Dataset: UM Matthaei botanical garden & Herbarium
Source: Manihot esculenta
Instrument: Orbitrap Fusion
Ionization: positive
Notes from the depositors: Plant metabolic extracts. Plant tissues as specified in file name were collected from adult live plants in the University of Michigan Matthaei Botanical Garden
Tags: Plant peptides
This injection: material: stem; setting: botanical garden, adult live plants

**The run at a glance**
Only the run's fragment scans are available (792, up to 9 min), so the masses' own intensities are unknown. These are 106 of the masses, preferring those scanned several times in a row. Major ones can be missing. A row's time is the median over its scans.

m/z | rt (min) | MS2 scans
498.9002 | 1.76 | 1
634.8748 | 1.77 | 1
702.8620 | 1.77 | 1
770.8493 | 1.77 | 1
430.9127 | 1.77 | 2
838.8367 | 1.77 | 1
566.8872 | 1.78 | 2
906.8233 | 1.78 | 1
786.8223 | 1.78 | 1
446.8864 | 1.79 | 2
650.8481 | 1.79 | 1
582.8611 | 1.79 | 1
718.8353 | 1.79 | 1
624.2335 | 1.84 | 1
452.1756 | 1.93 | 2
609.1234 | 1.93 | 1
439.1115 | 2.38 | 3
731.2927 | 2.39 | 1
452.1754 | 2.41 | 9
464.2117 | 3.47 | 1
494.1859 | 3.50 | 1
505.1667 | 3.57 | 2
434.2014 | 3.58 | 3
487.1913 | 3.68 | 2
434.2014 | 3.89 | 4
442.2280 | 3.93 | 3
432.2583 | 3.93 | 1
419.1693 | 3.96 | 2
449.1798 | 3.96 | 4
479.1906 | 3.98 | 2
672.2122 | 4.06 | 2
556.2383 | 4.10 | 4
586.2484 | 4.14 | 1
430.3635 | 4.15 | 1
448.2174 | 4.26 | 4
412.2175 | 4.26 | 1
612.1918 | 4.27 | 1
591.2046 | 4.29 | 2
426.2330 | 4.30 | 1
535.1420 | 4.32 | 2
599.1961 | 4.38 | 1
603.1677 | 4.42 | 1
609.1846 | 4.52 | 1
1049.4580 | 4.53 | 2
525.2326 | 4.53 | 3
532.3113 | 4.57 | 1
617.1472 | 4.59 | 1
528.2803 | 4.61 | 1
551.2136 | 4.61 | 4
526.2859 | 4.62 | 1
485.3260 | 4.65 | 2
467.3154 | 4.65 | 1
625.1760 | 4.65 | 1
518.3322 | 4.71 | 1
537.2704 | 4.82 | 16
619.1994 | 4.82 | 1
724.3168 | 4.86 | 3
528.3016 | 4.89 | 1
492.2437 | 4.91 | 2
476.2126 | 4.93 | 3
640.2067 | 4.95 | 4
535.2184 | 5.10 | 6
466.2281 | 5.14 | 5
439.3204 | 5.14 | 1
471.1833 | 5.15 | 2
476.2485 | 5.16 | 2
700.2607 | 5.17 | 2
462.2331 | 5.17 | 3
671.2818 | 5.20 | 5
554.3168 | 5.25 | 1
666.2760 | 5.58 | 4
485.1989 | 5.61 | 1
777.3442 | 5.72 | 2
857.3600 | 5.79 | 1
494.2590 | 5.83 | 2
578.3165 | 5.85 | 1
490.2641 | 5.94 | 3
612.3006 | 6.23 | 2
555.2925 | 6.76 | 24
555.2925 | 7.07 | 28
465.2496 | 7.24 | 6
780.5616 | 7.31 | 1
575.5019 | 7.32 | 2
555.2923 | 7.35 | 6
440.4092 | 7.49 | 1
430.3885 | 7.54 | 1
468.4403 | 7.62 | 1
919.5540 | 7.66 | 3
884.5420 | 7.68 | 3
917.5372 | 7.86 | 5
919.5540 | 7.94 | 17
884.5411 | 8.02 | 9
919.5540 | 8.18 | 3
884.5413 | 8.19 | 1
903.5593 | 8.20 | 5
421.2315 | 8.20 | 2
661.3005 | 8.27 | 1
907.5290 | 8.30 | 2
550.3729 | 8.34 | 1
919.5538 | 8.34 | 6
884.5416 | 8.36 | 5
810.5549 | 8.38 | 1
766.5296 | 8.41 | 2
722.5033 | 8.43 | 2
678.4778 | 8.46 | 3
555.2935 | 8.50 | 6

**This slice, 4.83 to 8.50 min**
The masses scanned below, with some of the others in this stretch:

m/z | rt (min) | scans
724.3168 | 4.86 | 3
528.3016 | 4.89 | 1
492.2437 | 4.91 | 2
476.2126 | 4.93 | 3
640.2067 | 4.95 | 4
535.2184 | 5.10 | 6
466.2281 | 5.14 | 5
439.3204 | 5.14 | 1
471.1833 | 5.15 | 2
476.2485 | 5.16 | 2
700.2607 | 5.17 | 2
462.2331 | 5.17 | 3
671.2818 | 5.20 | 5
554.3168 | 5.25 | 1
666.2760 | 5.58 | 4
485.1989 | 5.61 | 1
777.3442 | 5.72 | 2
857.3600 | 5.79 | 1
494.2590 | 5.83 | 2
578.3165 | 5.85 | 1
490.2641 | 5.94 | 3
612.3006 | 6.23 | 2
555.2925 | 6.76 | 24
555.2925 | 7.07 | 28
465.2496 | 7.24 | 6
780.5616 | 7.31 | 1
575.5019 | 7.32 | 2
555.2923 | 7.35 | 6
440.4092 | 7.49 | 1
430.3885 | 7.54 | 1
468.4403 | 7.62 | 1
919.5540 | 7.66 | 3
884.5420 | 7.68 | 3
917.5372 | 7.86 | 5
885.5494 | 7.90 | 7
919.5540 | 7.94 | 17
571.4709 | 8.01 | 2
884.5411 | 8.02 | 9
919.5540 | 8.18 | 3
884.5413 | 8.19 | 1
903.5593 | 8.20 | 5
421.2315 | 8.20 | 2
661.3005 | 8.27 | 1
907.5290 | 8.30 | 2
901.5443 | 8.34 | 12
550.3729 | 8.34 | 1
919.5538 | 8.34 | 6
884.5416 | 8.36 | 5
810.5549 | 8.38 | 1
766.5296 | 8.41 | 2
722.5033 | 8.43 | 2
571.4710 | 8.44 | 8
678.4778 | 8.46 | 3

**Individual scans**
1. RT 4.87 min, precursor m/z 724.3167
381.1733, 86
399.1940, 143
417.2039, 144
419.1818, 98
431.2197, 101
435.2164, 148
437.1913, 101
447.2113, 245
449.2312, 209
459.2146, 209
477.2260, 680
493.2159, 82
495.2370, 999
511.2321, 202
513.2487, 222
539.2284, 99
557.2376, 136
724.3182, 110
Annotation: Ion formula probably C35H50NO15+. Estimated probability 0.81.
Fragment ions: 724.3182 precursor; 557.2376 C30H37O10+; 513.2487 C29H37O8+; 511.2321 C29H35O8+; 495.2370 C29H35O7+; 449.2312 C28H33O5+; 447.2113 C20H33NO10+•; 437.1913 C18H31NO11+•; 435.2164 C27H31O5+

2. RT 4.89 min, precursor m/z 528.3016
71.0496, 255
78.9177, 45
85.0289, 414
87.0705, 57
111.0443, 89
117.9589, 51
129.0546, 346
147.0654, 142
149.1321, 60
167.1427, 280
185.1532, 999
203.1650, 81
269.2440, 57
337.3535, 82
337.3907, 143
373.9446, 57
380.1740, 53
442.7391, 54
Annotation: Ion C23H46NO12+, likely [M+NH4]+ of C23H42O12; structure open. Estimated probability 0.73.
Fragment ions: 203.1650 C11H23O3+; 185.1532 C11H21O2+; 167.1427 C11H19O+; 149.1321 C11H17+; 147.0654 C6H11O4+; 129.0546 C6H9O3+; 111.0443 C6H7O2+; 85.0289 C4H5O2+; 71.0496 C4H7O+

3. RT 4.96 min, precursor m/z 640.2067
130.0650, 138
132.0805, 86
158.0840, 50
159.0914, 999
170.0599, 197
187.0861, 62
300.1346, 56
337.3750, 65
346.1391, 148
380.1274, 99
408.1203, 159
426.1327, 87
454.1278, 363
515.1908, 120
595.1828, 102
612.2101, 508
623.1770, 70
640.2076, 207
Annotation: Ion formula probably C26H35KN9O6S+. Estimated probability 0.51.
Fragment ions: 640.2076 precursor; 612.2101 C25H35KN9O5S+ (loss of CO); 595.1828 C25H32KN8O5S+ (loss of CH3NO); 515.1908 C24H28KN8O3+; 187.0861 C11H11N2O+; 159.0914 C10H11N2+; 132.0805 C9H10N+; 130.0650 C9H8N+

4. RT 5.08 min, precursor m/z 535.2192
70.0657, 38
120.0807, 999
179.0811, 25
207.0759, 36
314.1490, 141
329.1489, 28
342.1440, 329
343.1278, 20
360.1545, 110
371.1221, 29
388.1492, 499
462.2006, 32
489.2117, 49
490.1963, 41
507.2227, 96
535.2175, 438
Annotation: Ion formula probably C28H31N4O7+. Estimated probability 0.66.
Fragment ions: 535.2175 precursor; 507.2227 C27H31N4O6+ (loss of CO); 490.1963 C27H28N3O6+ (loss of CH3NO); 489.2117 C27H29N4O5+ (loss of CH2O2); 388.1492 C19H22N3O6+; 360.1545 C18H22N3O5+; 342.1440 C18H20N3O4+; 314.1490 C17H20N3O3+; 120.0807 C8H10N+

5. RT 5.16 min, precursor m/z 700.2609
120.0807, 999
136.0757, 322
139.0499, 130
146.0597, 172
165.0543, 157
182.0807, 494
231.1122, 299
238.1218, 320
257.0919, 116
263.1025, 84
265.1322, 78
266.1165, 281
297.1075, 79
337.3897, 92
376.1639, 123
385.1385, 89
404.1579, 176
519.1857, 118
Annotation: By mass alone: 139.0499 C6H7N2O2+, 120.0807 C8H10N+.

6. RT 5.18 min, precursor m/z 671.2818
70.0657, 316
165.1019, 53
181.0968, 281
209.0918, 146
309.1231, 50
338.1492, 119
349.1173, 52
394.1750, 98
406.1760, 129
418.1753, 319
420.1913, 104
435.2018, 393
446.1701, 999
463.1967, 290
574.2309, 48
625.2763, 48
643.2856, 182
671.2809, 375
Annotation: Precursor loses CO to 643.2856. By mass alone: 70.0657 C4H8N+. Candidate ion formulas, none certain: C34H43N2O12+, score 0.36.

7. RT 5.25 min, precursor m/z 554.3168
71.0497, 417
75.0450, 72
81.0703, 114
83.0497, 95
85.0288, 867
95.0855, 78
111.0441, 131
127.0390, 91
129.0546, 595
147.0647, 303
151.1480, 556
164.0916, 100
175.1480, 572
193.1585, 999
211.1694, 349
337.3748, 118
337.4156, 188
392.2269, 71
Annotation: Ion C25H48NO12+, likely [M+NH4]+ of C25H44O12; structure open. Estimated probability 0.90.
Fragment ions: 392.2269 C18H34NO8+; 211.1694 C13H23O2+; 193.1585 C13H21O+; 175.1480 C13H19+; 164.0916 C6H14NO4+; 151.1480 C11H19+; 147.0647 C6H11O4+; 129.0546 C6H9O3+; 127.0390 C6H7O3+; 111.0441 C6H7O2+; 95.0855 C7H11+; 85.0288 C4H5O2+; 83.0497 C5H7O+; 81.0703 C6H9+; 75.0450 C3H7O2+; 71.0497 C4H7O+

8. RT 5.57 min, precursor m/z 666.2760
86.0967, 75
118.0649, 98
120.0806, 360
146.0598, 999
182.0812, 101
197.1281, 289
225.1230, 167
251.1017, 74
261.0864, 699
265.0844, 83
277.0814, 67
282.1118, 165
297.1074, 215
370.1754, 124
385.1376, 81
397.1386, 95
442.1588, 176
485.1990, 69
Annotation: By mass alone: 120.0806 C8H10N+, 118.0649 C8H8N+, 86.0967 C5H12N+.

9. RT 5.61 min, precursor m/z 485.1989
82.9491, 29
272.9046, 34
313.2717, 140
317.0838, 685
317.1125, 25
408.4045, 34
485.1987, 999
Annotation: Ion formula probably C21H34NaO11+. Estimated probability 0.75.
Fragment ions: 485.1987 precursor; 317.0838 C11H18NaO9+

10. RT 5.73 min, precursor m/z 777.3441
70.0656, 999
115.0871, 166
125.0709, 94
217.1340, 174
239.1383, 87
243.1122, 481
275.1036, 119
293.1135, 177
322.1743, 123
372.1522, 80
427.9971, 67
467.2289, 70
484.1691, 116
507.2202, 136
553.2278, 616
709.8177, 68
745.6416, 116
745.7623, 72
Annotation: By mass alone: 115.0871 C5H11N2O+, 70.0656 C4H8N+.

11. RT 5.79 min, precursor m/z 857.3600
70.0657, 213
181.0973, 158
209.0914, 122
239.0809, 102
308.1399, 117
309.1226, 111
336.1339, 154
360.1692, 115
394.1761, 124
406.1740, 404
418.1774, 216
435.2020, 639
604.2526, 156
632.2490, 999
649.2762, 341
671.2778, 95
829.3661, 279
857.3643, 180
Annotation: Precursor loses CO to 829.3661. By mass alone: 70.0657 C4H8N+.

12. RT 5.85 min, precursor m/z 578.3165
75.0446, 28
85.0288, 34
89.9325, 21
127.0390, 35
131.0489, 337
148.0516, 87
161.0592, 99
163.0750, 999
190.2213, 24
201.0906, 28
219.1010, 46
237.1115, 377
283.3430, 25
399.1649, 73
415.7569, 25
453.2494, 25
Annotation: Ion C27H48NO12+, likely [M+NH4]+ of C27H44O12; structure open. A better scan would help confirm this. Estimated probability 0.74.
Fragment ions: 237.1115 C13H17O4+; 219.1010 C13H15O3+; 163.0750 C10H11O2+; 161.0592 C10H9O2+; 131.0489 C9H7O+

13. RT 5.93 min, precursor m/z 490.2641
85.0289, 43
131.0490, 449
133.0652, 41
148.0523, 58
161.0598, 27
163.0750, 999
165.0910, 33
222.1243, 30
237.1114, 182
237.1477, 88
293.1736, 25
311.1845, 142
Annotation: Ion formula probably C23H40NO10+. Estimated probability 0.68.
Fragment ions: 311.1845 C17H27O5+; 237.1477 C14H21O3+; 237.1114 C13H17O4+; 163.0750 C10H11O2+; 133.0652 C9H9O+; 131.0490 C9H7O+; 85.0289 C4H5O2+

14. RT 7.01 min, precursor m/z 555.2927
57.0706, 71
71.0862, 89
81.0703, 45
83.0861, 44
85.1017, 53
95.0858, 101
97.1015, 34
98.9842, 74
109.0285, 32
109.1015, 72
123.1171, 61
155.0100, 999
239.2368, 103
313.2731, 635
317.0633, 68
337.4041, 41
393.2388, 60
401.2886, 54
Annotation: Likely the lipid LPI 16:0 (C25H49O12P, [M+H-H2O]+). Estimated probability 0.72.
Fragment ions: 401.2886 C22H41O6+; 393.2388 C19H38O6P+; 317.0633 C9H18O10P+; 313.2731 C19H37O3+; 239.2368 C16H31O+; 155.0100 C3H8O5P+; 123.1171 C9H15+; 109.1015 C8H13+; 98.9842 H4O4P+; 95.0858 C7H11+; 85.1017 C6H13+; 83.0861 C6H11+; 81.0703 C6H9+; 71.0862 C5H11+; 57.0706 C4H9+

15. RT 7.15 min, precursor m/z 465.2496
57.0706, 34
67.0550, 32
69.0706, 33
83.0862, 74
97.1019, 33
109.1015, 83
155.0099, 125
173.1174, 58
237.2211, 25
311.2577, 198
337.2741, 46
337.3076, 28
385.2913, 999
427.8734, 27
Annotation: The ion is C25H37O8+. A better scan would help confirm this. Much of the strong signal is not assigned to this ion.

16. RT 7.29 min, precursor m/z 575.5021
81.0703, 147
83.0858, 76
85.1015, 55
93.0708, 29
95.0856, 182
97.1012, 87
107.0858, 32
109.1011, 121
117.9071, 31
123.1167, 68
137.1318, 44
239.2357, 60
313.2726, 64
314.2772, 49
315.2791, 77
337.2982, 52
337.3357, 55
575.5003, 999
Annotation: By mass alone: 137.1318 C10H17+, 123.1167 C9H15+, 109.1011 C8H13+, 107.0858 C8H11+, 97.1012 C7H13+, 95.0856 C7H11+, 93.0708 C7H9+, 85.1015 C6H13+, 83.0858 C6H11+, 81.0703 C6H9+.

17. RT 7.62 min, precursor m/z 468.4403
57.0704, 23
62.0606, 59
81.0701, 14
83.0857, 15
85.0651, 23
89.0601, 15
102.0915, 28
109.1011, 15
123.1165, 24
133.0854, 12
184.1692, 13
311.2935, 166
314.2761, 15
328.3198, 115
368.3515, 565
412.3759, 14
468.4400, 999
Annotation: [M+H]+ of C29H57NO3; probably CCCCCCCCCCCCCCCCCC(=O)OCCN1C(C)(C)CC(O)CC1(C)C or a near isomer. Estimated probability 0.70. Likely class: Fatty Acyls.
Fragment ions: 468.4400 precursor; 368.3515 C23H46NO2+; 328.3198 C20H42NO2+; 311.2935 C20H39O2+; 123.1165 C9H15+; 102.0915 C5H12NO+; 85.0651 C5H9O+; 62.0606 C2H8NO+; 57.0704 C4H9+

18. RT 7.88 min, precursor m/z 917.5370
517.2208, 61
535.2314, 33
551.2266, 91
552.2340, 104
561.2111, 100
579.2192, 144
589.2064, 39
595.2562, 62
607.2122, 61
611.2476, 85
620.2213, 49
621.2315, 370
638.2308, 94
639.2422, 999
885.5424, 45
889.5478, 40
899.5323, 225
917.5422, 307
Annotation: Ion formula probably C54H77O12+. This ion alone may not settle the call. Estimated probability 0.64.
Fragment ions: 917.5422 precursor; 899.5323 C54H75O11+ (loss of H2O); 639.2422 C34H39O12+; 621.2315 C34H37O11+; 611.2476 C33H39O11+; 595.2562 C33H39O10+; 561.2111 C32H33O9+; 552.2340 C31H36O9+•; 551.2266 C31H35O9+; 517.2208 C31H33O7+

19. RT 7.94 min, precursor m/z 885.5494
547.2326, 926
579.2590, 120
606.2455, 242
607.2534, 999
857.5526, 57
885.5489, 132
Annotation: Tentatively Pheophytin-b, C=Cc1c(C)c2cc3nc(c4c5[nH]c(cc6nc(cc1[nH]2)C(C=O)=C6CC)c(C)c5C(=O)C4C(=O)OC)C(CCC(=O)OCC=C(C)CCCC(C)CCCC(C)CCCC(C)C)C3C or a related isomer (C55H72N4O6, [M+H]+). Estimated probability 0.67. Likely class: Tetrapyrroles and derivatives.
Fragment ions: 885.5489 precursor; 607.2534 C35H35N4O6+; 606.2455 C35H34N4O6+•; 579.2590 C34H35N4O5+; 547.2326 C33H31N4O4+

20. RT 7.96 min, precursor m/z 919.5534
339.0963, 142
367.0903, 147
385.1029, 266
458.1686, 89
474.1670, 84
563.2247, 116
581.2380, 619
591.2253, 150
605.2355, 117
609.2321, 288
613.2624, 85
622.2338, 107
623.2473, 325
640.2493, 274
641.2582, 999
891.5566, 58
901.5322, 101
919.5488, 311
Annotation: Ion C55H75N4O8+, likely [M+H]+ of C55H74N4O8; structure open. Estimated probability 0.72. Likely class: Tetrapyrroles and derivatives. A better scan would help confirm this.
Ranked candidates for C55H74N4O8 [M+H]+: CCC1=C(C=O)c2cc3[nH]c(cc4nc(c5c6[nH]c(cc1n2)c(C)c6C(=O)C5C(=O)OC)C(CCC(=O)OCC=C(C)CCCC(C)CCCC(C)CCCC(C)C)C4C)c(C)c3C(O)CO (in silico): 0.09; CCC1=C(C)C2=CC3=NC(=C(C)C3=C(C)O)C=C3NC(=C4C5=NC(=CC1=N2)C(C)=C5C(=O)OC4(O)C(=O)OC)C(CCC(=O)OCC=C(C)CCCC(C)CCCC(C)CCCC(C)C)C3C: 0.04; none of these: 0.87
Fragment ions: 919.5488 precursor; 641.2582 C35H37N4O8+; 622.2338 C36H34N2O8+•; 609.2321 C34H33N4O7+; 591.2253 C34H31N4O6+; 581.2380 C33H33N4O6+; 563.2247 C30H33N3O8+•; 474.1670 C26H24N3O6+; 367.0903 C14H15N4O8+; 339.0963 C18H15N2O5+

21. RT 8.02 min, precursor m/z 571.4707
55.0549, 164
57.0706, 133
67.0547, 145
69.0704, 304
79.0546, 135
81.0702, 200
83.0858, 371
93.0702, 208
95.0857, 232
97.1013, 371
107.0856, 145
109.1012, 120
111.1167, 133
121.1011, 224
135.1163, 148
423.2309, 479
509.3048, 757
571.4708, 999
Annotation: Ion formula probably C37H63O4+. Estimated probability 0.51.
Fragment ions: 571.4708 precursor; 135.1163 C10H15+; 121.1011 C9H13+; 111.1167 C8H15+; 109.1012 C8H13+; 107.0856 C8H11+; 97.1013 C7H13+; 95.0857 C7H11+; 93.0702 C7H9+; 83.0858 C6H11+; 81.0702 C6H9+; 79.0546 C6H7+; 69.0704 C5H9+; 67.0547 C5H7+; 57.0706 C4H9+; 55.0549 C4H7+

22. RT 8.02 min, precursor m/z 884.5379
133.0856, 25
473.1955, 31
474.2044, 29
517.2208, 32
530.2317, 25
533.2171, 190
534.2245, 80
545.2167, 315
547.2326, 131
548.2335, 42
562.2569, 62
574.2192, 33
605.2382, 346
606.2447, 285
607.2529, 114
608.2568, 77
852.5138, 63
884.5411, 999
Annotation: Ion formula probably C55H71N4O6+. The selected precursor is its M+1 isotope peak. Estimated probability 0.67.

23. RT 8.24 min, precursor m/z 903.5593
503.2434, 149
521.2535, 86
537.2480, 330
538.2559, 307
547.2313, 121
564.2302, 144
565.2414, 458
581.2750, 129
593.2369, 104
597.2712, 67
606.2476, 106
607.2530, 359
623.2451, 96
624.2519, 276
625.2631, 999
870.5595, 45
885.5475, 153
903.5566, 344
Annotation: Tentatively C=Cc1c(C)c2cc3nc(c4c5nc(cc6[nH]c(cc1[nH]2)c(C)c6CC)C(C)=C5C(=O)OC4(O)C(=O)OC)C(CCC(=O)OCC=C(C)CCCC(C)CCCC(C)CCCC(C)C)C3C or a related isomer (C55H74N4O7, [M+H]+). Estimated probability 0.61. Likely class: Tetrapyrroles and derivatives.
Fragment ions: 903.5566 precursor; 625.2631 C35H37N4O7+; 607.2530 C35H35N4O6+; 606.2476 C37H36NO7+; 597.2712 C34H37N4O6+; 581.2750 C34H37N4O5+; 547.2313 C30H33N3O7+•; 538.2559 C29H36N3O7+

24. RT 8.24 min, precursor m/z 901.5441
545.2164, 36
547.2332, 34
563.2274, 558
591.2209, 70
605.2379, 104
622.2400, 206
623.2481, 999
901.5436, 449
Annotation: Tentatively C=CC1=C(C)C2=NC1=CC1=NC(=C(CC)C1=CO)C=c1[nH]c3c(c1C)C(=O)C(O)(C(=O)OC)C=3C1=NC(=C2)C(C)C1CCC(=O)OCC=C(C)CCCC(C)CCCC(C)CCCC(C)C or a related isomer (C55H72N4O7, [M+H]+). Estimated probability 0.51.
Fragment ions: 901.5436 precursor; 623.2481 C35H35N4O7+; 622.2400 C35H34N4O7+•; 605.2379 C35H33N4O6+; 563.2274 C33H31N4O5+

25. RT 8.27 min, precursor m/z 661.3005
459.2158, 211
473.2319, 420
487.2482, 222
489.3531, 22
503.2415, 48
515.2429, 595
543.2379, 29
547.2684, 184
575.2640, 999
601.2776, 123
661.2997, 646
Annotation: Precursor loses C2H4O2 to 601.2776, C6H10O4 to 515.2429. Candidate ion formulas, none certain: C38H45O10+, score 0.57; C31H50O13P+, score 0.20. The first would be C38H44O10 as [M+H]+. Assuming C38H45O10+: fragments: 601.2776 C36H41O8+, 575.2640 C34H39O8+, 547.2684 C33H39O7+, 515.2429 C32H35O6+, 503.2415 C31H35O6+, 487.2482 C31H35O5+, 473.2319 C30H33O5+, 459.2158 C29H31O5+.

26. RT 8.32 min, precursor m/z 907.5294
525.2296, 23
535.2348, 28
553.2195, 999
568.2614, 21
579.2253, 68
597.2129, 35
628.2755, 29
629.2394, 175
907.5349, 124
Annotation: Ion formula probably C55H72N4NaO6+. Estimated probability 0.63.
Fragment ions: 907.5349 precursor; 553.2195 C33H30N4NaO3+

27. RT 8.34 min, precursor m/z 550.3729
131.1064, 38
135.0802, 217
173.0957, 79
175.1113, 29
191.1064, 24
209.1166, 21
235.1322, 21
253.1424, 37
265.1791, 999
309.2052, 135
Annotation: Tentatively CCCCOCCOCC(O)COc1ccc(C(C)(C)c2ccc(OCC(O)COCCCC)cc2)cc1 (C31H48O7, [M+NH4]+). Estimated probability 0.65. Likely class: Benzene and substituted derivatives.
Ranked candidates for C31H48O7 [M+NH4]+: CCCCOCCOCC(O)COc1ccc(C(C)(C)c2ccc(OCC(O)COCCCC)cc2)cc1: 0.65; CC(C)COCCOCC(O)COc1ccc(C(C)(C)c2ccc(OCC(O)COCC(C)C)cc2)cc1 (in silico): 0.03; none of these: 0.32
Fragment ions: 309.2052 C18H29O4+; 265.1791 C16H25O3+; 173.0957 C12H13O+; 135.0802 C9H11O+

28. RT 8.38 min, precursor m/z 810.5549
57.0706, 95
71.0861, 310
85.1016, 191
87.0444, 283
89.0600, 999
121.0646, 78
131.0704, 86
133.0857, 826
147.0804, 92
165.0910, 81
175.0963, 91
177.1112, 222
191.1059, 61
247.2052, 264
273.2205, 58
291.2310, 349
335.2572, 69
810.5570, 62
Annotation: Tentatively CCCCCCCCCc1ccc(OCCOCCOCCOCCOCCOCCOCCOCCOCCOCCOCCOCCOCCO)cc1 or a related isomer (C41H76O14, [M+NH4]+). Estimated probability 0.52.
Ranked candidates for C41H76O14 [M+NH4]+: CCCCCCCCCc1ccc(OCCOCCOCCOCCOCCOCCOCCOCCOCCOCCOCCOCCOCCO)cc1: 0.23; CCCCCCC(C)(C)c1ccc(OCCOCCOCCOCCOCCOCCOCCOCCOCCOCCOCCOCCOCCO)cc1: 0.05; CCC(C)CCC(CC)c1ccc(OCCOCCOCCOCCOCCOCCOCCOCCOCCOCCOCCOCCOCCO)cc1: 0.05; CCCCCC(C)(CC)c1ccc(OCCOCCOCCOCCOCCOCCOCCOCCOCCOCCOCCOCCOCCO)cc1: 0.03; none of these: 0.64
Fragment ions: 810.5570 precursor; 335.2572 C21H35O3+; 291.2310 C19H31O2+; 273.2205 C19H29O+; 247.2052 C17H27O+; 191.1059 C12H15O2+; 175.0963 C8H15O4+; 165.0910 C10H13O2+; 147.0804 C10H11O+; 133.0857 C6H13O3+; 131.0704 C6H11O3+; 121.0646 C8H9O+; 89.0600 C4H9O2+; 87.0444 C4H7O2+; 85.1016 C6H13+; 71.0861 C5H11+; 57.0706 C4H9+

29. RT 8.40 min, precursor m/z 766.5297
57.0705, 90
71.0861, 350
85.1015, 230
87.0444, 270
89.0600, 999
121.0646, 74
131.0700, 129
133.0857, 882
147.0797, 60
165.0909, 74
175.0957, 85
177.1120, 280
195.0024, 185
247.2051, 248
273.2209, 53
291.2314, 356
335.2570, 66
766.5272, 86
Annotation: Tentatively CCCCCCCCCc1ccc(OCCOCCOCCOCCOCCOCCOCCOCCOCCOCCOCCOCCO)cc1 or a related isomer (C39H72O13, [M+NH4]+). Estimated probability 0.52.
Ranked candidates for C39H72O13 [M+NH4]+: CCCCCCCCCc1ccc(OCCOCCOCCOCCOCCOCCOCCOCCOCCOCCOCCOCCO)cc1: 0.33; CCCCCCC(C)(C)c1ccc(OCCOCCOCCOCCOCCOCCOCCOCCOCCOCCOCCOCCO)cc1: 0.04; none of these: 0.63
Fragment ions: 766.5272 precursor; 335.2570 C21H35O3+; 291.2314 C19H31O2+; 273.2209 C19H29O+; 247.2051 C17H27O+; 177.1120 C8H17O4+; 175.0957 C8H15O4+; 165.0909 C10H13O2+; 147.0797 C10H11O+; 133.0857 C6H13O3+; 131.0700 C6H11O3+; 121.0646 C8H9O+; 89.0600 C4H9O2+; 87.0444 C4H7O2+; 85.1015 C6H13+; 71.0861 C5H11+; 57.0705 C4H9+

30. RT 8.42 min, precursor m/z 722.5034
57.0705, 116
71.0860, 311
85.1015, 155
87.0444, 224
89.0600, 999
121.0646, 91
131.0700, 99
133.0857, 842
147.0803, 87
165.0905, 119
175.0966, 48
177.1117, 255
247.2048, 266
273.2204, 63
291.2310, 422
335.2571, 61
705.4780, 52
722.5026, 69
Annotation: Tentatively CCCCCCCCCc1ccc(OCCOCCOCCOCCOCCOCCOCCOCCOCCOCCOCCO)cc1 or a related isomer (C37H68O12, [M+NH4]+). Estimated probability 0.52. Likely class: Phenol ethers.
Ranked candidates for C37H68O12 [M+NH4]+: CCCCCCCCCc1ccc(OCCOCCOCCOCCOCCOCCOCCOCCOCCOCCOCCO)cc1: 0.37; CCCCCCC(C)(C)c1ccc(OCCOCCOCCOCCOCCOCCOCCOCCOCCOCCOCCO)cc1: 0.11; CCC(C)CCC(CC)c1ccc(OCCOCCOCCOCCOCCOCCOCCOCCOCCOCCOCCO)cc1: 0.06; none of these: 0.46
Fragment ions: 722.5026 precursor; 705.4780 C37H69O12+ (loss of NH3); 335.2571 C21H35O3+; 291.2310 C19H31O2+; 273.2204 C19H29O+; 247.2048 C17H27O+; 177.1117 C8H17O4+; 175.0966 C8H15O4+; 165.0905 C10H13O2+; 147.0803 C10H11O+; 133.0857 C6H13O3+; 131.0700 C6H11O3+; 121.0646 C8H9O+; 89.0600 C4H9O2+; 87.0444 C4H7O2+; 85.1015 C6H13+; 71.0860 C5H11+; 57.0705 C4H9+

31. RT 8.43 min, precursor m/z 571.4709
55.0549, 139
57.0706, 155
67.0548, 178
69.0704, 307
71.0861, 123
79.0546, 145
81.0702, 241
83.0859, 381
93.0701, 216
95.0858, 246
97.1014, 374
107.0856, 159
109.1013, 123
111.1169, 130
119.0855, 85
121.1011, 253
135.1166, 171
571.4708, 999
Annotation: Ion formula probably C37H63O4+.
Fragment ions: 571.4708 precursor; 135.1166 C10H15+; 121.1011 C9H13+; 119.0855 C9H11+; 111.1169 C8H15+; 109.1013 C8H13+; 107.0856 C8H11+; 97.1014 C7H13+; 95.0858 C7H11+; 93.0701 C7H9+; 83.0859 C6H11+; 81.0702 C6H9+; 79.0546 C6H7+; 71.0861 C5H11+; 69.0704 C5H9+; 67.0548 C5H7+; 57.0706 C4H9+; 55.0549 C4H7+

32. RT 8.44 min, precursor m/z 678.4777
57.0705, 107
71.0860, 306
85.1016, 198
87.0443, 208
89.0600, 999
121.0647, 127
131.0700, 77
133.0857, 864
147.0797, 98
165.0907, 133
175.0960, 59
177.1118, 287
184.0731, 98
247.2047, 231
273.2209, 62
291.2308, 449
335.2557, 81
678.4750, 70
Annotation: Tentatively CCCCCCCCCc1ccc(OCCOCCOCCOCCOCCOCCOCCOCCOCCOCCO)cc1 or a related isomer (C35H64O11, [M+NH4]+). Estimated probability 0.52.
Ranked candidates for C35H64O11 [M+NH4]+: CCCCCCCCCc1ccc(OCCOCCOCCOCCOCCOCCOCCOCCOCCOCCO)cc1: 0.18; CCCCCCC(C)(C)c1ccc(OCCOCCOCCOCCOCCOCCOCCOCCOCCOCCO)cc1: 0.14; CC(C)CC(C)CC(C)c1ccc(OCCOCCOCCOCCOCCOCCOCCOCCOCCOCCO)cc1: 0.06; none of these: 0.62
Fragment ions: 678.4750 precursor; 291.2308 C19H31O2+; 273.2209 C19H29O+; 247.2047 C17H27O+; 177.1118 C8H17O4+; 175.0960 C8H15O4+; 165.0907 C10H13O2+; 147.0797 C10H11O+; 133.0857 C6H13O3+; 131.0700 C6H11O3+; 121.0647 C8H9O+; 89.0600 C4H9O2+; 87.0443 C4H7O2+; 85.1016 C6H13+; 71.0860 C5H11+; 57.0705 C4H9+

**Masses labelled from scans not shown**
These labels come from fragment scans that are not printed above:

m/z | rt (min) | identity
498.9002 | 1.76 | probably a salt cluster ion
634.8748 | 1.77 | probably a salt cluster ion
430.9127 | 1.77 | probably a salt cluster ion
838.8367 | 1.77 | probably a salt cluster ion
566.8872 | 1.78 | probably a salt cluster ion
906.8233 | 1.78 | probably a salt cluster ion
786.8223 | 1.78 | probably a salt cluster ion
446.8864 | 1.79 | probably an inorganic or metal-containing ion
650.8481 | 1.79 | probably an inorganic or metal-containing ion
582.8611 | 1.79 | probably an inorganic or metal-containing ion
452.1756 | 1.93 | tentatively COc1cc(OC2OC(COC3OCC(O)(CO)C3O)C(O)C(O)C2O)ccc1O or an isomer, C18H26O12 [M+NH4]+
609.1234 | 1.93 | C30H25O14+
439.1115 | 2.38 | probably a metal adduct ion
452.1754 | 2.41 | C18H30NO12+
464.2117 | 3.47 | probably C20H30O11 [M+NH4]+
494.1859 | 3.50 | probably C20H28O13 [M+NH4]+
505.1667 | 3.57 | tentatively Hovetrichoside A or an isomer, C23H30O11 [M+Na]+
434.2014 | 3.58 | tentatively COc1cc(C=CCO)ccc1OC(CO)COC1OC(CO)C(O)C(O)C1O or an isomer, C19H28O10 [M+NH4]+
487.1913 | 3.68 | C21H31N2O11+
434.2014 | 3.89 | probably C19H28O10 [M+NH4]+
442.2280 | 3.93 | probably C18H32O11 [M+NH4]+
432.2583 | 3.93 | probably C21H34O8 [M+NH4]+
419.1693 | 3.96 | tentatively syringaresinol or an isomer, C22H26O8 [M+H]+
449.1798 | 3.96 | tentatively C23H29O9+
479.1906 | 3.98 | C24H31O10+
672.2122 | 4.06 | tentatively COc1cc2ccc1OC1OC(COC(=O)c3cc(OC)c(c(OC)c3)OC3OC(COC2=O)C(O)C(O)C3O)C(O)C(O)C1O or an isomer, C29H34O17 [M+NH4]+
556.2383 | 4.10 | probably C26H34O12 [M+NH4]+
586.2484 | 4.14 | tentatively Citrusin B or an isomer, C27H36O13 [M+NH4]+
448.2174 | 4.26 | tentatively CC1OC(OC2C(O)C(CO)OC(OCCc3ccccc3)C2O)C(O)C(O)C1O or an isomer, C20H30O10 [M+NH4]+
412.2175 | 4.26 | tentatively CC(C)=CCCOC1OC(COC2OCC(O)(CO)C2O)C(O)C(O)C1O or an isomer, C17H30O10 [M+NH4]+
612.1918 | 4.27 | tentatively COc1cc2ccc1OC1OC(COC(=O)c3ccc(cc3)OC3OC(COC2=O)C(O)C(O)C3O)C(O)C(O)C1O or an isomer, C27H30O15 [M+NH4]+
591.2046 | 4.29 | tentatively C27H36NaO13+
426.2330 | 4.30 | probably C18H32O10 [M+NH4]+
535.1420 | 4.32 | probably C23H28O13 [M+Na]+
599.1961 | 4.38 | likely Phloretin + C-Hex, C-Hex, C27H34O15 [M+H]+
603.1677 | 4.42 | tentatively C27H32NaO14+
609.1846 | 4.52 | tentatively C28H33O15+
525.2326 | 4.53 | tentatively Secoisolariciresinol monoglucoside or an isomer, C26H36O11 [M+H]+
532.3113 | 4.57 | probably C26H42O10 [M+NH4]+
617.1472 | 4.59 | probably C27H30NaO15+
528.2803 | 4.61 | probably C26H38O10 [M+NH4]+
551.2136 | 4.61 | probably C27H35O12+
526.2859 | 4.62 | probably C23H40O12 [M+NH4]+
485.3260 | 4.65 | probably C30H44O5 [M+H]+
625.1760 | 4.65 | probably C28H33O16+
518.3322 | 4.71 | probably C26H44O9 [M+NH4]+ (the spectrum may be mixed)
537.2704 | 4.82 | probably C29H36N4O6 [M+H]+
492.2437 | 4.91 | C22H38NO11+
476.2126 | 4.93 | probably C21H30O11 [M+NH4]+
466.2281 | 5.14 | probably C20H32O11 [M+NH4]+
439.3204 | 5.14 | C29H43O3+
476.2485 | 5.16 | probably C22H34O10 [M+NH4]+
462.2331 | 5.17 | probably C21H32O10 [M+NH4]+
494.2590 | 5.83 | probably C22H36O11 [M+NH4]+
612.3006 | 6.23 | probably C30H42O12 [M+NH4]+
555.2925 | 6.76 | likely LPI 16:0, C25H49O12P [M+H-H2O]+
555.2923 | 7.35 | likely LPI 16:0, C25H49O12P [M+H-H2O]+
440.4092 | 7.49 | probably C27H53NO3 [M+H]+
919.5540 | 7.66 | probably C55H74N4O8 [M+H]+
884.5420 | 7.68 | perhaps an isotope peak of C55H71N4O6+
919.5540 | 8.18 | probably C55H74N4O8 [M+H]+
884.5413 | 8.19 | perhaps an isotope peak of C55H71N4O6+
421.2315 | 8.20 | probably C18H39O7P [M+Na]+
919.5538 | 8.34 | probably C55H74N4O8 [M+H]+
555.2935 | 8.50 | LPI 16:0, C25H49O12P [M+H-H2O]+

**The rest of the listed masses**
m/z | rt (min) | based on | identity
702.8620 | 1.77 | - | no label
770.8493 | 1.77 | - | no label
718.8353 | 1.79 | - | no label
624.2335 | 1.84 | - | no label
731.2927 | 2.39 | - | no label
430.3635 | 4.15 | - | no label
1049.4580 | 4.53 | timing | probably [2M+H]+ of the molecule that gives 525.2326 (tentatively Secoisolariciresinol monoglucoside or an isomer)
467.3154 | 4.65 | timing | probably [M+H-H2O]+ of the molecule that gives 485.3260 (C30H44O5)
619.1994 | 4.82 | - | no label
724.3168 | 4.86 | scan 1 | tentatively C35H50NO15+
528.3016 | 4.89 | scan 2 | probably C23H42O12 [M+NH4]+
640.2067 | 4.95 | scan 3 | tentatively C26H35KN9O6S+
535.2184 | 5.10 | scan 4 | tentatively C28H31N4O7+
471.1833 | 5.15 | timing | probably [M+Na]+ of the molecule that gives 466.2281 (C20H32O11)
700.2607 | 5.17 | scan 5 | no label
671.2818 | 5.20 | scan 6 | no label
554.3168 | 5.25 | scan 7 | probably C25H44O12 [M+NH4]+
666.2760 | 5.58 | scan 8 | no label
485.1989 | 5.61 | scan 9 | tentatively C21H34NaO11+
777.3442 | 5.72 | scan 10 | no label
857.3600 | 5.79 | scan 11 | no label
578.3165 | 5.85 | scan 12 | probably C27H44O12 [M+NH4]+
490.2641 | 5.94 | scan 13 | tentatively C23H40NO10+
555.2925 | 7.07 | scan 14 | likely LPI 16:0, C25H49O12P [M+H-H2O]+
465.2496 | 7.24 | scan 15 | probably C25H37O8+ (the spectrum may be mixed)
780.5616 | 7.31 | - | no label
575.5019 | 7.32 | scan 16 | no label
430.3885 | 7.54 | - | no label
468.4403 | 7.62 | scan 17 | likely CCCCCCCCCCCCCCCCCC(=O)OCCN1C(C)(C)CC(O)CC1(C)C or an isomer, C29H57NO3 [M+H]+, usually a lab contaminant
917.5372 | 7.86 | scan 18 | tentatively C54H77O12+
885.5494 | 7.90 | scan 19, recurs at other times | tentatively Pheophytin-b or an isomer, C55H72N4O6 [M+H]+ (perhaps background, or a peak's tail)
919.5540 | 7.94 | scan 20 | probably C55H74N4O8 [M+H]+
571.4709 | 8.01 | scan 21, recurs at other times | tentatively C37H63O4+ (perhaps background, or a peak's tail)
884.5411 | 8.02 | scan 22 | perhaps an isotope peak of C55H71N4O6+
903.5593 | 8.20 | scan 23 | tentatively C=Cc1c(C)c2cc3nc(c4c5nc(cc6[nH]c(cc1[nH]2)c(C)c6CC)C(C)=C5C(=O)OC4(O)C(=O)OC)C(CCC(=O)OCC=C(C)CCCC(C)CCCC(C)CCCC(C)C)C3C or an isomer, C55H74N4O7 [M+H]+
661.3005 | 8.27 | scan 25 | no label
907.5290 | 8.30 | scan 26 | tentatively C55H72N4NaO6+
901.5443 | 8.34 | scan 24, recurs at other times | tentatively C=CC1=C(C)C2=NC1=CC1=NC(=C(CC)C1=CO)C=c1[nH]c3c(c1C)C(=O)C(O)(C(=O)OC)C=3C1=NC(=C2)C(C)C1CCC(=O)OCC=C(C)CCCC(C)CCCC(C)CCCC(C)C or an isomer, C55H72N4O7 [M+H]+ (perhaps background, or a peak's tail)
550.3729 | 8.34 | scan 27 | tentatively CCCCOCCOCC(O)COc1ccc(C(C)(C)c2ccc(OCC(O)COCCCC)cc2)cc1, C31H48O7 [M+NH4]+, usually a lab contaminant
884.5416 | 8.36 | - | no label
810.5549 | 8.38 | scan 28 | tentatively CCCCCCCCCc1ccc(OCCOCCOCCOCCOCCOCCOCCOCCOCCOCCOCCOCCOCCO)cc1 or an isomer, C41H76O14 [M+NH4]+, usually a lab contaminant
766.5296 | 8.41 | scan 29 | tentatively CCCCCCCCCc1ccc(OCCOCCOCCOCCOCCOCCOCCOCCOCCOCCOCCOCCO)cc1 or an isomer, C39H72O13 [M+NH4]+, usually a lab contaminant
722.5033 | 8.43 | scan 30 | tentatively CCCCCCCCCc1ccc(OCCOCCOCCOCCOCCOCCOCCOCCOCCOCCOCCO)cc1 or an isomer, C37H68O12 [M+NH4]+, usually a lab contaminant
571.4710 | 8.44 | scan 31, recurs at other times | tentatively C37H63O4+ (perhaps background, or a peak's tail)
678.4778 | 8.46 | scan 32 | tentatively CCCCCCCCCc1ccc(OCCOCCOCCOCCOCCOCCOCCOCCOCCOCCO)cc1 or an isomer, C35H64O11 [M+NH4]+, usually a lab contaminant

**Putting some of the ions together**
- At 4.53 min, 2 masses probably come from one molecule, tentatively Secoisolariciresinol monoglucoside or an isomer (C26H36O11): 525.2326 [M+H]+ and 1049.4580 [2M+H]+.
- At 4.65 min, 2 masses probably come from one molecule, C30H44O5: 485.3260 [M+H]+ and 467.3154 [M+H-H2O]+.
- At 5.14 min, 2 masses probably come from one molecule, C20H32O11: 466.2281 [M+NH4]+ and 471.1833 [M+Na]+.